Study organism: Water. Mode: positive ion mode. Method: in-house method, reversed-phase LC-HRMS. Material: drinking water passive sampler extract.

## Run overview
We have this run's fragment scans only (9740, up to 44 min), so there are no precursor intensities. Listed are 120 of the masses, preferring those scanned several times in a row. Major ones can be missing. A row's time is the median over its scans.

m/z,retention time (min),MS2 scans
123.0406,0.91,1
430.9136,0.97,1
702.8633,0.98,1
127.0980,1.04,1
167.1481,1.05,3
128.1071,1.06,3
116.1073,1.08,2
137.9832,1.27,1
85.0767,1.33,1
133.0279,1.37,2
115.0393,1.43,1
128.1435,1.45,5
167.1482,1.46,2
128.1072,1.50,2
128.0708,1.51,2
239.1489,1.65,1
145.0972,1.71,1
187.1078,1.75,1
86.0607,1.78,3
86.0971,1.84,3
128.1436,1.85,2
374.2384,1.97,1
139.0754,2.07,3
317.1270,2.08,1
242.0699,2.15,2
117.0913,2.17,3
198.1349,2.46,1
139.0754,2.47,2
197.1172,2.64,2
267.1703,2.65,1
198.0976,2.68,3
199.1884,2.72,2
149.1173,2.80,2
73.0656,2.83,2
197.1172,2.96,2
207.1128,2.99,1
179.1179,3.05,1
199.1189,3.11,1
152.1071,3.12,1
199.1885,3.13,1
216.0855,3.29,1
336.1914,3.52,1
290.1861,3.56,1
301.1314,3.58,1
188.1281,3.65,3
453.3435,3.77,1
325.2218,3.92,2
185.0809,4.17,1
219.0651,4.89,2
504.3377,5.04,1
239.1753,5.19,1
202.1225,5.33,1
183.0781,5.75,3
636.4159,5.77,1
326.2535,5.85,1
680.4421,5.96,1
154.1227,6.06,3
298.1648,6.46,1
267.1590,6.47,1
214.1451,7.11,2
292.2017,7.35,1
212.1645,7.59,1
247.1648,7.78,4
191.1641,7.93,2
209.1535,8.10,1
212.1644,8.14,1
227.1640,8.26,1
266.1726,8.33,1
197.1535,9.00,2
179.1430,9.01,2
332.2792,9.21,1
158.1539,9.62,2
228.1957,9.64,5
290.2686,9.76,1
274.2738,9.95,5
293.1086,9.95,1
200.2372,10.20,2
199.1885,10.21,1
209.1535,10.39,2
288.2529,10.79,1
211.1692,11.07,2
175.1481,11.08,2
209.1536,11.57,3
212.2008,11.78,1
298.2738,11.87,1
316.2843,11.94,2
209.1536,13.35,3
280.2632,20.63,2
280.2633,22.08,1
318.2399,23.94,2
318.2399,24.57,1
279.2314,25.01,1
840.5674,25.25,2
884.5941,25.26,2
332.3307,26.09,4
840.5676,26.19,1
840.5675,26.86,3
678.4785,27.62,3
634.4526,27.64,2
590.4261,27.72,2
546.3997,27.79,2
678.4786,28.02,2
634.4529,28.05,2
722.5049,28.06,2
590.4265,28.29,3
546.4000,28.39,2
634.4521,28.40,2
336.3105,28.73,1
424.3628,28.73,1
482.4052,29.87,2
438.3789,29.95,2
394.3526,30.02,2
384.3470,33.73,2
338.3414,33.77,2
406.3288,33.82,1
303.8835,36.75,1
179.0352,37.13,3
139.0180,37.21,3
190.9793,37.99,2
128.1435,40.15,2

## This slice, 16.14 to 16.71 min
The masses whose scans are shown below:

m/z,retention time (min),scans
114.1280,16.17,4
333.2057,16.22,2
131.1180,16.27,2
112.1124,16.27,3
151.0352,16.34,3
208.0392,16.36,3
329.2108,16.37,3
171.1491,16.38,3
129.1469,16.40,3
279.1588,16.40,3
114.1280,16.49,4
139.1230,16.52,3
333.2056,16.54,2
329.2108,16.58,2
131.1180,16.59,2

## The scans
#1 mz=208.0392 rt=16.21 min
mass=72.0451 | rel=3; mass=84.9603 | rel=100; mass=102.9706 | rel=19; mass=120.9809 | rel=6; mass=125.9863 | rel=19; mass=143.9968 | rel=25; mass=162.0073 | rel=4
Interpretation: Likely calcium adduct ion: CaC7H10N3O2+. (p = 0.80)

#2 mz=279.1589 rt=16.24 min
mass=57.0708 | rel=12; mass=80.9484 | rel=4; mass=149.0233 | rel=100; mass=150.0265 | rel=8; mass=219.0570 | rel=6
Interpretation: Ranked ion formulas (unconfirmed): C16H23O4+, score 0.58. The first would be C16H22O4 as [M+H]+. Under C16H23O4+: assigned product ions: 149.0233 C8H5O3+, 57.0708 C4H9+. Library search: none.

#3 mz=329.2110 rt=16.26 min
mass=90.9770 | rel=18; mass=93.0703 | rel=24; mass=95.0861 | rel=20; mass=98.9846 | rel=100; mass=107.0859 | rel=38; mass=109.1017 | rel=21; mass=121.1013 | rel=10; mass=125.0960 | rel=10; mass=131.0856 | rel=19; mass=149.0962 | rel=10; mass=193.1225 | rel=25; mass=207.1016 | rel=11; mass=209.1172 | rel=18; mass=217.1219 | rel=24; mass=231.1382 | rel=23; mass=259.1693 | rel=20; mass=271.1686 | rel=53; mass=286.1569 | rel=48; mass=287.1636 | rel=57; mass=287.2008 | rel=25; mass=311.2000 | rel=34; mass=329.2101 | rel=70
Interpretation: Likely formula C21H28O3 ([M+H]+, ion C21H29O3+). (p = 0.83). Class: Benzopyrans.
Peak assignments:
  93.0703 = C7H9+
  95.0861 = C7H11+
  107.0859 = C8H11+
  109.1017 = C8H13+
  121.1013 = C9H13+
  125.0960 = C8H13O+
  131.0856 = C10H11+
  149.0962 = C10H13O+
  193.1225 = C12H17O2+
  207.1016 = C12H15O3+
  209.1172 = C12H17O3+
  217.1219 = C14H17O2+
  231.1382 = C15H19O2+
  259.1693 = C17H23O2+
  271.1686 = C18H23O2+
  286.1569 = C18H22O3+•
  287.1636 = C18H23O3+
  287.2008 = C19H27O2+
  311.2000 = C21H27O2+
  329.2101 = precursor
Candidates for C21H28O3 [M+H]+, with the chance of each:
  CCCCCc1cc(O)c2c(c1)OC(C)(C)C1=C2C(=O)C(C)CC1, p=0.08
  CCCCCc1cc(O)c2c(c1)OC(C)(C)C1=C2CC(C)CC1=O, p=0.08
  other, p=0.84

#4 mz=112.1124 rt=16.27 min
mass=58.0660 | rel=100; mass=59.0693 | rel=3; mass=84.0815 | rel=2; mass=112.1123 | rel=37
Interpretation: Ion formula probably C7H14N+. This spectrum alone may not be enough to confirm it. (p = 0.68).
Peak assignments:
  58.0660 = C3H8N+
  112.1123 = precursor
Candidates for C7H14N [M]+, with the chance of each:
  1,1-dimethyl-3,6-dihydro-2H-pyridin-1-ium, C[N+]1(C)CC=CCC1, p=0.26
  other, p=0.74

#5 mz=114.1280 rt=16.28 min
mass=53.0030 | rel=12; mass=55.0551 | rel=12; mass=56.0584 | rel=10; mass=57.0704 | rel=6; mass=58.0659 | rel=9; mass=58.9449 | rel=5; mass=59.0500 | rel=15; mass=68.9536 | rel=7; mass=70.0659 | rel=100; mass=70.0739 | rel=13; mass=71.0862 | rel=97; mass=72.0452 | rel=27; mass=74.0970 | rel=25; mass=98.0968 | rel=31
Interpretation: Ion formula probably C7H16N+. (p = 0.67).
Peak assignments:
  55.0551 = C4H7+
  57.0704 = C4H9+
  58.0659 = C3H8N+
  70.0659 = C4H8N+
  71.0862 = C5H11+
  74.0970 = C4H12N+
  98.0968 = C6H12N+

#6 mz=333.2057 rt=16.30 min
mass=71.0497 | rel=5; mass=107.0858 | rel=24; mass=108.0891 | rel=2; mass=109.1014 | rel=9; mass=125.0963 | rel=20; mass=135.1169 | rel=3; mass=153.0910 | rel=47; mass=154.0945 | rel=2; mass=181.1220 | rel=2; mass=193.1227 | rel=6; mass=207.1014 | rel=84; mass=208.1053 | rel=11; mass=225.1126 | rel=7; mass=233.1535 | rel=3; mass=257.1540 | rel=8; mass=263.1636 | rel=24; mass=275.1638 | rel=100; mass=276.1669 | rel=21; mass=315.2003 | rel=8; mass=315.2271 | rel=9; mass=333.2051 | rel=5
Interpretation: [M+H]+ of C20H28O4; a weak lead is Cannabichromanon, CCCCCc1cc(O)c2c(c1)OC(C)(C)C(CCC(C)=O)C2=O or something close to it. (p = 0.52). Class: Benzopyrans.
Peak assignments:
  71.0497 = C4H7O+
  107.0858 = C8H11+
  109.1014 = C8H13+
  125.0963 = C8H13O+
  153.0910 = C9H13O2+
  193.1227 = C12H17O2+
  207.1014 = C12H15O3+
  225.1126 = C12H17O4+
  257.1540 = C17H21O2+
  263.1636 = C16H23O3+
  275.1638 = C17H23O3+
  333.2051 = precursor
Candidates for C20H28O4 [M+H]+, with the chance of each:
  Cannabichromanon, CCCCCc1cc(O)c2c(c1)OC(C)(C)C(CCC(C)=O)C2=O, p=0.47
  other, p=0.53

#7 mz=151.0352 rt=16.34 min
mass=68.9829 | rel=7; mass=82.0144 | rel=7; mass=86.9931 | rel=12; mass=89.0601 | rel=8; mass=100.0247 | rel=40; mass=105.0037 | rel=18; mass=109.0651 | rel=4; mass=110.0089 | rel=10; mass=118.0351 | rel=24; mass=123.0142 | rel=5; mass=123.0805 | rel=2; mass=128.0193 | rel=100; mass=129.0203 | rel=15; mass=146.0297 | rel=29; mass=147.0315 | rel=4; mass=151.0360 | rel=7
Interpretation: Likely magnesium adduct ion: MgC5H7N2O2+. (p = 0.79)

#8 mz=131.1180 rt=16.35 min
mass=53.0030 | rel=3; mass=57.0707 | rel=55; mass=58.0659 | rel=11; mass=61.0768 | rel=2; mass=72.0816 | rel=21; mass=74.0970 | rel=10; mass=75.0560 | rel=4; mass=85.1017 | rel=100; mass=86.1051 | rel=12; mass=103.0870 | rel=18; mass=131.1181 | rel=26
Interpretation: Likely formula C6H14N2O ([M+H]+, ion C6H15N2O+). (p = 0.93).
Peak assignments:
  57.0707 = C4H9+
  58.0659 = C3H8N+
  72.0816 = C4H10N+
  74.0970 = C4H12N+
  75.0560 = C2H7N2O+
  103.0870 = C4H11N2O+
  131.1181 = precursor
Candidates for C6H14N2O [M+H]+, with the chance of each:
  N-butyl-N-ethylnitrous amide, CCCCN(CC)N=O, p=0.31
  other, p=0.69

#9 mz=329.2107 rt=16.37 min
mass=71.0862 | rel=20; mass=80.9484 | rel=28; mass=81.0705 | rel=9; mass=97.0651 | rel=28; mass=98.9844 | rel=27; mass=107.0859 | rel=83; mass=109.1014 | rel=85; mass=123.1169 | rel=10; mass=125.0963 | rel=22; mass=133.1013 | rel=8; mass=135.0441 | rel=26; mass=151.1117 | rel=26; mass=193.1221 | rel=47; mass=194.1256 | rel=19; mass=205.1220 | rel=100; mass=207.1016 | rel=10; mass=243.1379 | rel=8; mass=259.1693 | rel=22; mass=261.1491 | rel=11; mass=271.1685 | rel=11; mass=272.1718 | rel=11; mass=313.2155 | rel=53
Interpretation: Likely formula C21H28O3 ([M+H]+, ion C21H29O3+). (p = 0.74).
Peak assignments:
  71.0862 = C5H11+
  81.0705 = C6H9+
  97.0651 = C6H9O+
  107.0859 = C8H11+
  109.1014 = C8H13+
  123.1169 = C9H15+
  125.0963 = C8H13O+
  133.1013 = C10H13+
  135.0441 = C8H7O2+
  151.1117 = C10H15O+
  193.1221 = C12H17O2+
  205.1220 = C13H17O2+
  207.1016 = C12H15O3+
  243.1379 = C16H19O2+
  259.1693 = C17H23O2+
  261.1491 = C16H21O3+
  271.1685 = C18H23O2+

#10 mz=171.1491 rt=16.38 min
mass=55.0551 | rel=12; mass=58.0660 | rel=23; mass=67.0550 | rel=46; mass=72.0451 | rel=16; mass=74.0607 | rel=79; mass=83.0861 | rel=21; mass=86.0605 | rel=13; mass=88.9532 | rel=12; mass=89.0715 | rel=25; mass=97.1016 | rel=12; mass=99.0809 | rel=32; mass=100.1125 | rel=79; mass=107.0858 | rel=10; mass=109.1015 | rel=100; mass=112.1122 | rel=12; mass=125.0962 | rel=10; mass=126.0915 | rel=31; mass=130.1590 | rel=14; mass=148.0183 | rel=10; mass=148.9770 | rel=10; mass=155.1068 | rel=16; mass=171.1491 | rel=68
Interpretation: Likely formula C9H18N2O ([M+H]+, ion C9H19N2O+). (p = 0.85).
Peak assignments:
  55.0551 = C4H7+
  58.0660 = C3H8N+
  67.0550 = C5H7+
  72.0451 = C3H6NO+
  74.0607 = C3H8NO+
  83.0861 = C6H11+
  86.0605 = C4H8NO+
  89.0715 = C3H9N2O+
  97.1016 = C7H13+
  99.0809 = C6H11O+
  100.1125 = C6H14N+
  107.0858 = C8H11+
  109.1015 = C8H13+
  112.1122 = C7H14N+
  125.0962 = C8H13O+
  126.0915 = C7H12NO+
  171.1491 = precursor

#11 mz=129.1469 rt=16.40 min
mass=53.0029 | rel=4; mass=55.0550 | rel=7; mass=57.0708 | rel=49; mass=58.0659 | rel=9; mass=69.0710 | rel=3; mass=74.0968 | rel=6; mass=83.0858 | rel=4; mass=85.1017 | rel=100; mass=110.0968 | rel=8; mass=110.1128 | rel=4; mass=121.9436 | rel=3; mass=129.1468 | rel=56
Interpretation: Formula: undetermined. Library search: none.

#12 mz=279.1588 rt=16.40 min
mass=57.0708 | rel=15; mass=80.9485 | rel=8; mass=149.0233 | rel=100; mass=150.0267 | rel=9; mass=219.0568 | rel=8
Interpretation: Ranked ion formulas (unconfirmed): C16H23O4+, score 0.62. The first would be C16H22O4 as [M+H]+. Under C16H23O4+: fragments: 149.0233 C8H5O3+, 57.0708 C4H9+. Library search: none.

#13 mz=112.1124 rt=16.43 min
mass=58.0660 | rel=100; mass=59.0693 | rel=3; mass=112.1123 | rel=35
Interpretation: Ion formula probably C7H14N+. This spectrum alone may not be enough to confirm it. (p = 0.68).
Peak assignments:
  58.0660 = C3H8N+
  112.1123 = precursor
Candidates for C7H14N [M]+, with the chance of each:
  1,1-dimethyl-3,6-dihydro-2H-pyridin-1-ium, C[N+]1(C)CC=CCC1, p=0.26
  other, p=0.74

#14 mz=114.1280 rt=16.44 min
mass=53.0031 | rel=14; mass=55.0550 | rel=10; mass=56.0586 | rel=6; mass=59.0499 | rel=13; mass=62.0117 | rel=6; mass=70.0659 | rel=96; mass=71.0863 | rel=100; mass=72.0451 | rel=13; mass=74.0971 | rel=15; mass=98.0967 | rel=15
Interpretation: Ion formula probably C7H16N+. (p = 0.67).
Peak assignments:
  55.0550 = C4H7+
  70.0659 = C4H8N+
  71.0863 = C5H11+
  74.0971 = C4H12N+
  98.0967 = C6H12N+

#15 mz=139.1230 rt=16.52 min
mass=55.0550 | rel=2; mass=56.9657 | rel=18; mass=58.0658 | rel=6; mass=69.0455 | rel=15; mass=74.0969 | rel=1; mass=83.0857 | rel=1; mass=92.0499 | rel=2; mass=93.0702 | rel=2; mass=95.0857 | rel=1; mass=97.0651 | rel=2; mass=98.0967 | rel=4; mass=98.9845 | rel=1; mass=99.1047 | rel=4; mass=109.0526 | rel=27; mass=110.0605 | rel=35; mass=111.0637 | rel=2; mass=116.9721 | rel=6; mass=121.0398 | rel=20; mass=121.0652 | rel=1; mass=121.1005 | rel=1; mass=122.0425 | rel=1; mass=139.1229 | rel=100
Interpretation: Ion formula probably C8H15N2+. This spectrum alone may not be enough to confirm it.

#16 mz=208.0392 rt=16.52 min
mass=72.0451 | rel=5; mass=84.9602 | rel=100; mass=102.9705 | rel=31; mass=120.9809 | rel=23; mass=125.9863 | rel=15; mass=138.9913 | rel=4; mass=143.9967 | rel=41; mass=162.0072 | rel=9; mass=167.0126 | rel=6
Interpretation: Likely calcium adduct ion: CaC7H10N3O2+. (p = 0.80)

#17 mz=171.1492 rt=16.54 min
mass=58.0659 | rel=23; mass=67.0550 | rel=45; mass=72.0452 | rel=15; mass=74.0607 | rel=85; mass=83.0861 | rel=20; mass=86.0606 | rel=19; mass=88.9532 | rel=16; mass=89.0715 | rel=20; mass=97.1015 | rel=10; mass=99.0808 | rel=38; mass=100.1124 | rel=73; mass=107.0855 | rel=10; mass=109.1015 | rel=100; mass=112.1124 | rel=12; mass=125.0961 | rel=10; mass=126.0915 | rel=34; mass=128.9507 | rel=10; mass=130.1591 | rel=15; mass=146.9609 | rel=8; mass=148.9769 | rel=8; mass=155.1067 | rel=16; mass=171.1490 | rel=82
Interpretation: Likely formula C9H18N2O ([M+H]+, ion C9H19N2O+). (p = 0.85).
Peak assignments:
  58.0659 = C3H8N+
  67.0550 = C5H7+
  72.0452 = C3H6NO+
  74.0607 = C3H8NO+
  83.0861 = C6H11+
  86.0606 = C4H8NO+
  89.0715 = C3H9N2O+
  97.1015 = C7H13+
  99.0808 = C6H11O+
  100.1124 = C6H14N+
  107.0855 = C8H11+
  109.1015 = C8H13+
  112.1124 = C7H14N+
  125.0961 = C8H13O+
  126.0915 = C7H12NO+
  171.1490 = precursor

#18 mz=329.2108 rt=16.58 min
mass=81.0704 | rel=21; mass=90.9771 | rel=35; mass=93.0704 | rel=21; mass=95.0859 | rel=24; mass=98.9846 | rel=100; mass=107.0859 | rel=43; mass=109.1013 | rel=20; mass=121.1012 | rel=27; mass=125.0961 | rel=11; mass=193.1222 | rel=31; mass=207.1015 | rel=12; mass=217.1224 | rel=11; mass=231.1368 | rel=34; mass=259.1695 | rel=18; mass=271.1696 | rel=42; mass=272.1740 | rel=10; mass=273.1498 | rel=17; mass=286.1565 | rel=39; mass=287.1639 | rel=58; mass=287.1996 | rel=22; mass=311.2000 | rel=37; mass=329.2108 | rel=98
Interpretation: Likely formula C21H28O3 ([M+H]+, ion C21H29O3+). (p = 0.83). Class: Benzopyrans.
Peak assignments:
  81.0704 = C6H9+
  93.0704 = C7H9+
  95.0859 = C7H11+
  107.0859 = C8H11+
  109.1013 = C8H13+
  121.1012 = C9H13+
  125.0961 = C8H13O+
  193.1222 = C12H17O2+
  207.1015 = C12H15O3+
  217.1224 = C14H17O2+
  259.1695 = C17H23O2+
  271.1696 = C18H23O2+
  286.1565 = C18H22O3+•
  287.1639 = C18H23O3+
  287.1996 = C19H27O2+
  311.2000 = C21H27O2+
  329.2108 = precursor
Candidates for C21H28O3 [M+H]+, with the chance of each:
  CCCCCc1cc(O)c2c(c1)OC(C)(C)C1=C2C(=O)C(C)CC1, p=0.08
  CCCCCc1cc(O)c2c(c1)OC(C)(C)C1=C2CC(C)CC1=O, p=0.08
  other, p=0.84

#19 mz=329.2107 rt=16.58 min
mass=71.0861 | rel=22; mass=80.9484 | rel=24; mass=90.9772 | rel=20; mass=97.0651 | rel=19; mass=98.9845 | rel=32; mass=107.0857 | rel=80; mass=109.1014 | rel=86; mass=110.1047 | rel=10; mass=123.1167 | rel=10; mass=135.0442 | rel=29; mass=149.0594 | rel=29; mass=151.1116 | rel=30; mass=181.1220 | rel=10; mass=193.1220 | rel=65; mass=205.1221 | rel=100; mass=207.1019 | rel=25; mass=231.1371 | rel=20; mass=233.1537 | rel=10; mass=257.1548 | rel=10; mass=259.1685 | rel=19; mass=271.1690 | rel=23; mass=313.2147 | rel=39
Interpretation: Likely formula C21H28O3 ([M+H]+, ion C21H29O3+). (p = 0.74).
Peak assignments:
  71.0861 = C5H11+
  97.0651 = C6H9O+
  107.0857 = C8H11+
  109.1014 = C8H13+
  123.1167 = C9H15+
  135.0442 = C8H7O2+
  149.0594 = C9H9O2+
  151.1116 = C10H15O+
  181.1220 = C11H17O2+
  193.1220 = C12H17O2+
  205.1221 = C13H17O2+
  207.1019 = C12H15O3+
  231.1371 = C15H19O2+
  233.1537 = C15H21O2+
  259.1685 = C17H23O2+
  271.1690 = C18H23O2+

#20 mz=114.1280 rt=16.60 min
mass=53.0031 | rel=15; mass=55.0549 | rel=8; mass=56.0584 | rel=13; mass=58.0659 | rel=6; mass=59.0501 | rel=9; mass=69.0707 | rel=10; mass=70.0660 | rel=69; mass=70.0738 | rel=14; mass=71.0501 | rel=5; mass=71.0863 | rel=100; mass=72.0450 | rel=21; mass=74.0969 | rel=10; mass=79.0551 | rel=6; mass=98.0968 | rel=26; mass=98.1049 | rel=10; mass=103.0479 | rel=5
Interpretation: Likely formula C7H15N ([M+H]+, ion C7H16N+). This scan alone may not settle the call. (p = 0.92).
Peak assignments:
  55.0549 = C4H7+
  58.0659 = C3H8N+
  69.0707 = C5H9+
  70.0660 = C4H8N+
  71.0863 = C5H11+
  74.0969 = C4H12N+
  98.0968 = C6H12N+
Candidates for C7H15N [M+H]+, with the chance of each:
  Azocane, C1CCCNCCC1, p=0.09
  2,6-Dimethylpiperidine, CC1CCCC(C)N1, p=0.04
  hept-6-en-1-amine, C=CCCCCCN, p=0.03
  N-ethenyl-3-methylbutan-1-amine, C=CNCCC(C)C, p=0.03
  other, p=0.81

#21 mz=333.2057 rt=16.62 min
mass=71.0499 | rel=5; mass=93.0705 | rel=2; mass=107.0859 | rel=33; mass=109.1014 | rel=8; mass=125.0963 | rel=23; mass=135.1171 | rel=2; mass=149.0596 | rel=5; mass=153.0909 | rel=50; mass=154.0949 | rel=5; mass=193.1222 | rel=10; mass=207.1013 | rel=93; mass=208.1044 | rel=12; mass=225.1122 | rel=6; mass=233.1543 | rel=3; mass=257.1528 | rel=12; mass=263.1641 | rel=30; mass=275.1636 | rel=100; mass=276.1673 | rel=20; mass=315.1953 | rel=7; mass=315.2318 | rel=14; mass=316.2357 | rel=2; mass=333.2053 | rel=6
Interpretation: [M+H]+ of C20H28O4; a weak lead is Cannabichromanon, CCCCCc1cc(O)c2c(c1)OC(C)(C)C(CCC(C)=O)C2=O or something close to it. (p = 0.52). Class: Benzopyrans.
Peak assignments:
  71.0499 = C4H7O+
  107.0859 = C8H11+
  109.1014 = C8H13+
  125.0963 = C8H13O+
  149.0596 = C9H9O2+
  153.0909 = C9H13O2+
  193.1222 = C12H17O2+
  207.1013 = C12H15O3+
  225.1122 = C12H17O4+
  257.1528 = C17H21O2+
  263.1641 = C16H23O3+
  275.1636 = C17H23O3+
  315.1953 = C20H27O3+
  333.2053 = precursor
Candidates for C20H28O4 [M+H]+, with the chance of each:
  Cannabichromanon, CCCCCc1cc(O)c2c(c1)OC(C)(C)C(CCC(C)=O)C2=O, p=0.47
  other, p=0.53

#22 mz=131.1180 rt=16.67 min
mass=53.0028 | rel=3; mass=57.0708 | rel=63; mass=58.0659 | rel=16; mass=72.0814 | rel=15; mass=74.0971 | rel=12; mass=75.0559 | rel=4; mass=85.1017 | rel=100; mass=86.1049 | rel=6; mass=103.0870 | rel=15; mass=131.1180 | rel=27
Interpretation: Likely formula C6H14N2O ([M+H]+, ion C6H15N2O+). (p = 0.93).
Peak assignments:
  57.0708 = C4H9+
  58.0659 = C3H8N+
  72.0814 = C4H10N+
  74.0971 = C4H12N+
  103.0870 = C4H11N2O+
  131.1180 = precursor
Candidates for C6H14N2O [M+H]+, with the chance of each:
  N-butyl-N-ethylnitrous amide, CCCCN(CC)N=O, p=0.31
  other, p=0.69

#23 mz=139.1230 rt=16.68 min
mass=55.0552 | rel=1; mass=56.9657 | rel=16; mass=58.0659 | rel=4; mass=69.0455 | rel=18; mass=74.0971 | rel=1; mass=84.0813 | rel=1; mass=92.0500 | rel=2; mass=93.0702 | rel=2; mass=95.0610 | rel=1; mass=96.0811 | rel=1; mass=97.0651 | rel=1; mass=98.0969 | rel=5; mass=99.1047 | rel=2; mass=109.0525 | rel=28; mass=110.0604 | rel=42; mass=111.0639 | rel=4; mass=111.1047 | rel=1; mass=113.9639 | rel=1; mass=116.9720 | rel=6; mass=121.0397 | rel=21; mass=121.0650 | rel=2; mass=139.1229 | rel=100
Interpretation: Ion formula probably C8H15N2+. This spectrum alone may not be enough to confirm it.

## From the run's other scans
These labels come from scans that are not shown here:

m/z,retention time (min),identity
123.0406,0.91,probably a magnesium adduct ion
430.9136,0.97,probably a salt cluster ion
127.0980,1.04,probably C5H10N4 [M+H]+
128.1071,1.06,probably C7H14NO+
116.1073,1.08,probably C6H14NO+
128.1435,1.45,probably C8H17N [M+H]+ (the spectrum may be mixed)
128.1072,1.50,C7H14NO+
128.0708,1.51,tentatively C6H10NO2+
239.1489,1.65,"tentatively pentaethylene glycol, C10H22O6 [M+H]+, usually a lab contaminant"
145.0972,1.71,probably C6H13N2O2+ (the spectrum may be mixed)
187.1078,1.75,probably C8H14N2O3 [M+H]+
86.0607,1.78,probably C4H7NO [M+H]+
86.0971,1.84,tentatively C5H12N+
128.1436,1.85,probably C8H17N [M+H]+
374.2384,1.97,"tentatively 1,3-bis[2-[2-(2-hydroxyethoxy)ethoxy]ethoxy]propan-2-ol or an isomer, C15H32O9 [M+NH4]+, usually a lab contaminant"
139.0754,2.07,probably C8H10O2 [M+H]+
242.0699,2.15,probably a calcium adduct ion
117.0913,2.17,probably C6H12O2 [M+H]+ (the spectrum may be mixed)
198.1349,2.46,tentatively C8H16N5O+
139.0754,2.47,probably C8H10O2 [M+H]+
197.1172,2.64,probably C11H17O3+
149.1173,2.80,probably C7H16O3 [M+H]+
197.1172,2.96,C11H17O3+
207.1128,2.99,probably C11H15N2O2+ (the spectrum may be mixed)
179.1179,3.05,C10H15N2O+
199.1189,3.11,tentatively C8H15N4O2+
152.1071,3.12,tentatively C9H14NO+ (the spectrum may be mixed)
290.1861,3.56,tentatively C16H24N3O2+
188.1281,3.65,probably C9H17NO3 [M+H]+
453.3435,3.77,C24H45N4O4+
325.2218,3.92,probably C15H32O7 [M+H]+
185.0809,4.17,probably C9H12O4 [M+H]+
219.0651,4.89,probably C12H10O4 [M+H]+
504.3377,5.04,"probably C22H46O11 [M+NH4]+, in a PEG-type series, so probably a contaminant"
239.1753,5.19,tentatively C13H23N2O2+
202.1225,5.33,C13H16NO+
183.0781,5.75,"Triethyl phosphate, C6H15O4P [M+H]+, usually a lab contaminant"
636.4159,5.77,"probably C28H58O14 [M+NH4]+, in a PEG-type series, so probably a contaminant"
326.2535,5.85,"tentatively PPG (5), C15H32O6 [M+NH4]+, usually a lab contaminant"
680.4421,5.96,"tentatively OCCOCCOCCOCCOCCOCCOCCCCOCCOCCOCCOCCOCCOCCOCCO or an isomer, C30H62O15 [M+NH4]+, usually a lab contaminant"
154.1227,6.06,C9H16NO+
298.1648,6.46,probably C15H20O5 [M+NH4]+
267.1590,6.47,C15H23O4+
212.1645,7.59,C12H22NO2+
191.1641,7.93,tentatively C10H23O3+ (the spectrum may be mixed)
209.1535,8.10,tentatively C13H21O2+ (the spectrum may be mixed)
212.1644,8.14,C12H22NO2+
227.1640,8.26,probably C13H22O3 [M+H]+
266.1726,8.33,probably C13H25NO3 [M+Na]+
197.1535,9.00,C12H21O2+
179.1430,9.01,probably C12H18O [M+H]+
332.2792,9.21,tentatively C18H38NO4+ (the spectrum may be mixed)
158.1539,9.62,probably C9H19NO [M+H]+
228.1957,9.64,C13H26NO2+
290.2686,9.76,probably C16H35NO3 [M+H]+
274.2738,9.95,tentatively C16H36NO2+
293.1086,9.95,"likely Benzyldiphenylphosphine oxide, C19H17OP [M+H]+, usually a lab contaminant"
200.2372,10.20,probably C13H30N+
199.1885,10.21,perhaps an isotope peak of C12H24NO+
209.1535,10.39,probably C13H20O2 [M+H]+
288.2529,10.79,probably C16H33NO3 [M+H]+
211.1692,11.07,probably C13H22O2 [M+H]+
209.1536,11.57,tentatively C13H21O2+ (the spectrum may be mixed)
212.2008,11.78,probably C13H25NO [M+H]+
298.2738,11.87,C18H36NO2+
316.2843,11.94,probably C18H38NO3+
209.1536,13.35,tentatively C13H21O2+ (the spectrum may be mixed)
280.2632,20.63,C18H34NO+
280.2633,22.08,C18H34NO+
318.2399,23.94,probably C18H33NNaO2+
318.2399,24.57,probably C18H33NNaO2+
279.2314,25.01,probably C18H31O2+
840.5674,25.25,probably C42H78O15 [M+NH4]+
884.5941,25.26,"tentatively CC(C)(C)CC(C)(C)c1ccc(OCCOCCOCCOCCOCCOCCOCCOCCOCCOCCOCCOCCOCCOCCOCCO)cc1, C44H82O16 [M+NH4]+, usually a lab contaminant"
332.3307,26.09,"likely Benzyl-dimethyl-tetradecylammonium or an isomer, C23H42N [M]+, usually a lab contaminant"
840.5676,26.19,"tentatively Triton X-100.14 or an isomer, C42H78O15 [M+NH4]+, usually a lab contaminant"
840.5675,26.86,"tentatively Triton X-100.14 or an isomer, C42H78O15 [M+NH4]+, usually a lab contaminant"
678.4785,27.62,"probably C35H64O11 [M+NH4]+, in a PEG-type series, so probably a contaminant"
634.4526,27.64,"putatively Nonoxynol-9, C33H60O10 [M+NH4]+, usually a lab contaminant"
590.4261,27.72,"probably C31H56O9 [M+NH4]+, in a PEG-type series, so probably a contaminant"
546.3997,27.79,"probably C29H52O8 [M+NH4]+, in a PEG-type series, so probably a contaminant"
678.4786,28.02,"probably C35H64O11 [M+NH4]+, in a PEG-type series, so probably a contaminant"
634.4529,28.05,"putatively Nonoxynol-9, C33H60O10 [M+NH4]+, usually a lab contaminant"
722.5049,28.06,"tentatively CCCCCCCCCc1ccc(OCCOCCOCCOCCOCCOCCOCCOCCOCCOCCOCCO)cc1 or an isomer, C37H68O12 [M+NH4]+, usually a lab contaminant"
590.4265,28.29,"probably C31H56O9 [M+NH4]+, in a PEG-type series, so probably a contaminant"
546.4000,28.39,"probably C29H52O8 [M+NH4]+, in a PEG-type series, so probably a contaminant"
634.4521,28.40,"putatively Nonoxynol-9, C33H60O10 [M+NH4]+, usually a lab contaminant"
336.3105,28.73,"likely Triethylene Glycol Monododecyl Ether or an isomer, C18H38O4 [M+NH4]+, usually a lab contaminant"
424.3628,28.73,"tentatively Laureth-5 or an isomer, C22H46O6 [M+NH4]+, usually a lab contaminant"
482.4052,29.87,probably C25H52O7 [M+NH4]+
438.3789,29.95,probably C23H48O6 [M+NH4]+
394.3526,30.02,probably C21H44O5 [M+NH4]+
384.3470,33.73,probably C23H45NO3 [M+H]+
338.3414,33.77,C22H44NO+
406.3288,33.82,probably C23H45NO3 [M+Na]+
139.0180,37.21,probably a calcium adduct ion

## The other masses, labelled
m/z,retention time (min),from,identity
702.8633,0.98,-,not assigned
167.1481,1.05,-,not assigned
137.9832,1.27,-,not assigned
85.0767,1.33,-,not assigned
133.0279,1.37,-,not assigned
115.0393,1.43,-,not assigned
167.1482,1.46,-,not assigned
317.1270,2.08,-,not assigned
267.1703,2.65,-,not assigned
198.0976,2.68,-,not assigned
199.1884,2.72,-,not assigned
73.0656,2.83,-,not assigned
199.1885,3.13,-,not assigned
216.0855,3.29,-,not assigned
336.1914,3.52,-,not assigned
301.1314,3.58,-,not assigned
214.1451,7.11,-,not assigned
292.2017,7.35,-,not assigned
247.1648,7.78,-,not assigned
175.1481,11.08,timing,probably [M+H-2H2O]+ of the molecule that gives 211.1692 (C13H22O2)
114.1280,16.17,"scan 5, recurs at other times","tentatively C7H16N+ (perhaps background, or a peak's tail)"
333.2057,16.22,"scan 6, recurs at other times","tentatively Cannabichromanon or an isomer, C20H28O4 [M+H]+ (perhaps background, or a peak's tail)"
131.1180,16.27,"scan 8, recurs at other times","probably C6H14N2O [M+H]+ (perhaps background, or a peak's tail)"
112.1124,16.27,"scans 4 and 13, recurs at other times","tentatively C7H14N+ (perhaps background, or a peak's tail)"
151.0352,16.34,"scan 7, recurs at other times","probably a magnesium adduct ion (perhaps background, or a peak's tail)"
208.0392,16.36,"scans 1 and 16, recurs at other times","probably a calcium adduct ion (perhaps background, or a peak's tail)"
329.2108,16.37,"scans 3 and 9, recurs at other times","probably C21H28O3 [M+H]+ (perhaps background, or a peak's tail)"
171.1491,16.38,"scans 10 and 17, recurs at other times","probably C9H18N2O [M+H]+ (perhaps background, or a peak's tail)"
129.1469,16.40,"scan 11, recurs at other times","not assigned (perhaps background, or a peak's tail)"
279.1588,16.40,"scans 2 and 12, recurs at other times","not assigned (perhaps background, or a peak's tail)"
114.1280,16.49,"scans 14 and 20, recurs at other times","probably C7H15N [M+H]+ (perhaps background, or a peak's tail)"
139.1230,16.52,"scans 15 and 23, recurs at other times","tentatively C8H15N2+ (perhaps background, or a peak's tail)"
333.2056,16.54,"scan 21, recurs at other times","tentatively Cannabichromanon or an isomer, C20H28O4 [M+H]+ (perhaps background, or a peak's tail)"
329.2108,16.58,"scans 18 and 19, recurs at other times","probably C21H28O3 [M+H]+ (perhaps background, or a peak's tail)"
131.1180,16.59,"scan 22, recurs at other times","probably C6H14N2O [M+H]+ (perhaps background, or a peak's tail)"
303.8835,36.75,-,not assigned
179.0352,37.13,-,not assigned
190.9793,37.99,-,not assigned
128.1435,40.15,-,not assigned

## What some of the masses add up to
- At 11.07 min, 2 masses probably come from one molecule, C13H22O2: 211.1692 [M+H]+ and 175.1481 [M+H-2H2O]+.